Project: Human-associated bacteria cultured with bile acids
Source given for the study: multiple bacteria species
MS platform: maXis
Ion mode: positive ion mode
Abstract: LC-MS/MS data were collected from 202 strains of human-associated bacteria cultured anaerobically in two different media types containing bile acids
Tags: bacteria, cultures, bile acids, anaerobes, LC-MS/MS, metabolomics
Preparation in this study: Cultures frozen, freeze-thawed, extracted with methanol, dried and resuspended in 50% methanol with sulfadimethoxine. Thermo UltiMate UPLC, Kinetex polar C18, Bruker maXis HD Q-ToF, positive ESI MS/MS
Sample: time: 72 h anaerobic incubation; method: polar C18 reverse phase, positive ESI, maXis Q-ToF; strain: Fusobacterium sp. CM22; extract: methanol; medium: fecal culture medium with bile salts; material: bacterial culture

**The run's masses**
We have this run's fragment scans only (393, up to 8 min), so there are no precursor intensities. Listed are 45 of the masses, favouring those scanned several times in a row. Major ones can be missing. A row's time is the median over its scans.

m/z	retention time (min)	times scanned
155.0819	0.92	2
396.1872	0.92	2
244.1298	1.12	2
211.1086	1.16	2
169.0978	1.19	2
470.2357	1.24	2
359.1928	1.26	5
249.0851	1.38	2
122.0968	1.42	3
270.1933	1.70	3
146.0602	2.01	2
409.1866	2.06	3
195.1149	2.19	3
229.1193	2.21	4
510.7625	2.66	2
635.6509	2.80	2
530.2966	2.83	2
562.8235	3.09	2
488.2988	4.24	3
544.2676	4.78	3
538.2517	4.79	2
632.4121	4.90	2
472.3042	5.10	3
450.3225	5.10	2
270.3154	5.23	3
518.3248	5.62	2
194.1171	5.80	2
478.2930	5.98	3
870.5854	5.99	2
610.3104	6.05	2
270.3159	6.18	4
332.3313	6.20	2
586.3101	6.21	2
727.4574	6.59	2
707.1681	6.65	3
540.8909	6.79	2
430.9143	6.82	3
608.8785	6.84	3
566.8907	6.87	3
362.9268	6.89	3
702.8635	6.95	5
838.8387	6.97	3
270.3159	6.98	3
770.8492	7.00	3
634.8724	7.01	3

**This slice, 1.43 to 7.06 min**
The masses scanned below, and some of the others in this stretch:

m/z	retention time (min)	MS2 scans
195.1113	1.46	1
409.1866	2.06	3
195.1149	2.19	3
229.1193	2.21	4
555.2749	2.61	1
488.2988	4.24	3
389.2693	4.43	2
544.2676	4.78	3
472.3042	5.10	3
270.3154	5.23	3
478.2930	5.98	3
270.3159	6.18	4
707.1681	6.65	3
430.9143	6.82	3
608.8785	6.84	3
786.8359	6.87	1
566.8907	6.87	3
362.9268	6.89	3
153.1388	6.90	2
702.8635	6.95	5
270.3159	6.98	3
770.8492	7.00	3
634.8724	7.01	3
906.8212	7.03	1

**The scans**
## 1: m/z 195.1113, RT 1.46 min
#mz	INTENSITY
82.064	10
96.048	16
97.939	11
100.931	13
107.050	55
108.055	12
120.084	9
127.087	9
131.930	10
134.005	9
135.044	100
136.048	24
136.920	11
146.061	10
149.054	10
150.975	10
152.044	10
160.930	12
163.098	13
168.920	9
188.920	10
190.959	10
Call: Ion formula C10H15N2O2+; adduct and structure open. A better scan would help confirm this. (p = 0.94).
Chance of each structure for C10H14N2O2 [M+H]+:
  4-[(2-aminoethylamino)methyl]benzoic acid, NCCNCc1ccc(C(=O)O)cc1 (0.08)
  2-aminoethyl 4-(aminomethyl)benzoate, NCCOC(=O)c1ccc(CN)cc1 (0.04)
  other (0.88)
Annotated peaks:
  82.064: C5H8N+
  107.050: C7H7O+
  127.087: C6H11N2O+
  135.044: C8H7O2+
  146.061: C9H8NO+

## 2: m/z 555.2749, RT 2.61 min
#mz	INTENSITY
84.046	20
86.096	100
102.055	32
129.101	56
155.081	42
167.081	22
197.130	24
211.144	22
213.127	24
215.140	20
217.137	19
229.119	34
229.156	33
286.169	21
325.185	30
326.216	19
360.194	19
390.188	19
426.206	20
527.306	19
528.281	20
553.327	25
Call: Small ions: 102.055 C4H8NO2+, 86.096 C5H12N+. Formula: undetermined. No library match.

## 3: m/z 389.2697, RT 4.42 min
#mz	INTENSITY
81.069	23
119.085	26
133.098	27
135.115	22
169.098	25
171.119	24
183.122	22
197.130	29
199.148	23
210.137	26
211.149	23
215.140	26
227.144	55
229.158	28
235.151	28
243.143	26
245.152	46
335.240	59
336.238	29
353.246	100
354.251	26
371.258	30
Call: Ion formula C24H37O4+; adduct and structure open. (p = 1.00). Class: Steroids and steroid derivatives.
Chance of each structure:
  3,12-Diketocholanic acid, CC(CCC(=O)O)C1CCC2C3CCC4CC(=O)CCC4(C)C3CC(=O)C12C as [M+H]+ (0.07)
  CC(CCC(=O)O)C1CCC2C3C(O)C(O)C4CC(O)CCC4(C)C3CC(O)C12C as [M+H-2H2O]+ (0.04)
  other (0.89)
Annotated peaks:
  81.069: C6H9+
  119.085: C9H11+
  199.148: C15H19+
  211.149: C16H19+
  227.144: C16H19O+
  229.158: C16H21O+
  335.240: C24H31O+
  353.246: C24H33O2+
  371.258: C24H35O3+

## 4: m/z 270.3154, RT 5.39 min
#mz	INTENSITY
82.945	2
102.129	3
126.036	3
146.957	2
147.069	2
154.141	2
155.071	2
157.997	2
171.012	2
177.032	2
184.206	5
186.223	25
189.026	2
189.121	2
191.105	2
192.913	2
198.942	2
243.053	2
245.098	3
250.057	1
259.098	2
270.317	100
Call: Ion formula C18H40N+; adduct and structure open. (p = 0.99). Class: Organonitrogen compounds.
Annotated peaks:
  102.129: C6H16N+
  184.206: C12H26N+
  186.223: C12H28N+
  270.317: C18H40N+ (precursor)

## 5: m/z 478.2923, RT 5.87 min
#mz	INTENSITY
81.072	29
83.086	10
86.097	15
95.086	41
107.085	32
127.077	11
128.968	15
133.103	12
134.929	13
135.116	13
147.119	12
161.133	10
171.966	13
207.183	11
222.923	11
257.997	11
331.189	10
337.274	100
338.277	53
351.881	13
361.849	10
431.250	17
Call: Ion formula C23H45NO7P+; adduct and structure open. (p = 0.96).
Annotated peaks:
  83.086: C6H11+
  86.097: C5H12N+
  95.086: C7H11+
  107.085: C8H11+
  135.116: C10H15+
  161.133: C12H17+
  171.966: CH3NO7P+
  337.274: C21H37O3+

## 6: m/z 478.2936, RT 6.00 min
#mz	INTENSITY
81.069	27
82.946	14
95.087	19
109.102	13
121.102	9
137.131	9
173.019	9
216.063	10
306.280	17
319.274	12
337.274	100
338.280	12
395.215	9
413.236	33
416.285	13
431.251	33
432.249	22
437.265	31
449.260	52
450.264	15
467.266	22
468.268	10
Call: Ion formula C23H45NO7P+; adduct and structure open. (p = 0.98). Class: Glycerophospholipids.
Annotated peaks:
  81.069: C6H9+
  95.087: C7H11+
  109.102: C8H13+
  121.102: C9H13+
  216.063: C5H15NO6P+
  306.280: C20H36NO+
  337.274: C21H37O3+
  338.280: C17H41NO3P+
  413.236: C21H36NO5P+•
  432.249: C21H39NO6P+
  437.265: C21H42O7P+

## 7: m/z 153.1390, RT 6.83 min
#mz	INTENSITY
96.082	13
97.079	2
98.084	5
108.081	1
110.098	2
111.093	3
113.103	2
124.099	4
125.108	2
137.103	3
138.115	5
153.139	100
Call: Ion formula C9H17N2+; adduct and structure open. (p = 1.00). Class: Azepanes.
Annotated peaks:
  96.082: C6H10N+
  108.081: C7H10N+
  111.093: C6H11N2+
  125.108: C7H13N2+
  153.139: C9H17N2+ (precursor)

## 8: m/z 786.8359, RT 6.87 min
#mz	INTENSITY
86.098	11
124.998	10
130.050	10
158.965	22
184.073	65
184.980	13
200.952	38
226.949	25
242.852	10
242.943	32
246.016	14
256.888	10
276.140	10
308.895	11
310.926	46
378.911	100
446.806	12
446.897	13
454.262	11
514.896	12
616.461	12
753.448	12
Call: Small ions: 130.050 C5H8NO3+, 86.098 C5H12N+. Formula: undetermined. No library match.

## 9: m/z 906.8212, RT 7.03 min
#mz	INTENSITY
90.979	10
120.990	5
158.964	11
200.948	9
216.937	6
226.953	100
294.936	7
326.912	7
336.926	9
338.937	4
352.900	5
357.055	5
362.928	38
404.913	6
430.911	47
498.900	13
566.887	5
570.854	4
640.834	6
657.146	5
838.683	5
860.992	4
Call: Likely salt cluster ion. (p = 0.90)

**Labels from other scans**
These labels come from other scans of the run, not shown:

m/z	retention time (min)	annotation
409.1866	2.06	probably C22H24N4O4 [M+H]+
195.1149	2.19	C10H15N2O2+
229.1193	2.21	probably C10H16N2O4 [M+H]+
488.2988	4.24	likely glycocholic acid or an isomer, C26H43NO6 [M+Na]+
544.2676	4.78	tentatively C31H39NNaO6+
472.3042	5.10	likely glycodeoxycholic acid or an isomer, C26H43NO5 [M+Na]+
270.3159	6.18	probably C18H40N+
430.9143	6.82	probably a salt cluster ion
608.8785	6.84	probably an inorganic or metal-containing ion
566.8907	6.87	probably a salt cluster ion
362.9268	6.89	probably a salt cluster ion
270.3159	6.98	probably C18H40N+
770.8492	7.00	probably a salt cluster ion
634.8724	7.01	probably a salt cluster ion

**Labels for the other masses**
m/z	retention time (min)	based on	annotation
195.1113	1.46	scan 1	probably C10H15N2O2+
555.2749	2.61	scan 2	unassigned
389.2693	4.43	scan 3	C24H37O4+
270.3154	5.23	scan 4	C18H40N+
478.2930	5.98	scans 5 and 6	C23H45NO7P+
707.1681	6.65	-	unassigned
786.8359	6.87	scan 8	unassigned
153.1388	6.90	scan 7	C9H17N2+
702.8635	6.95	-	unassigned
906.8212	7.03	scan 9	probably a salt cluster ion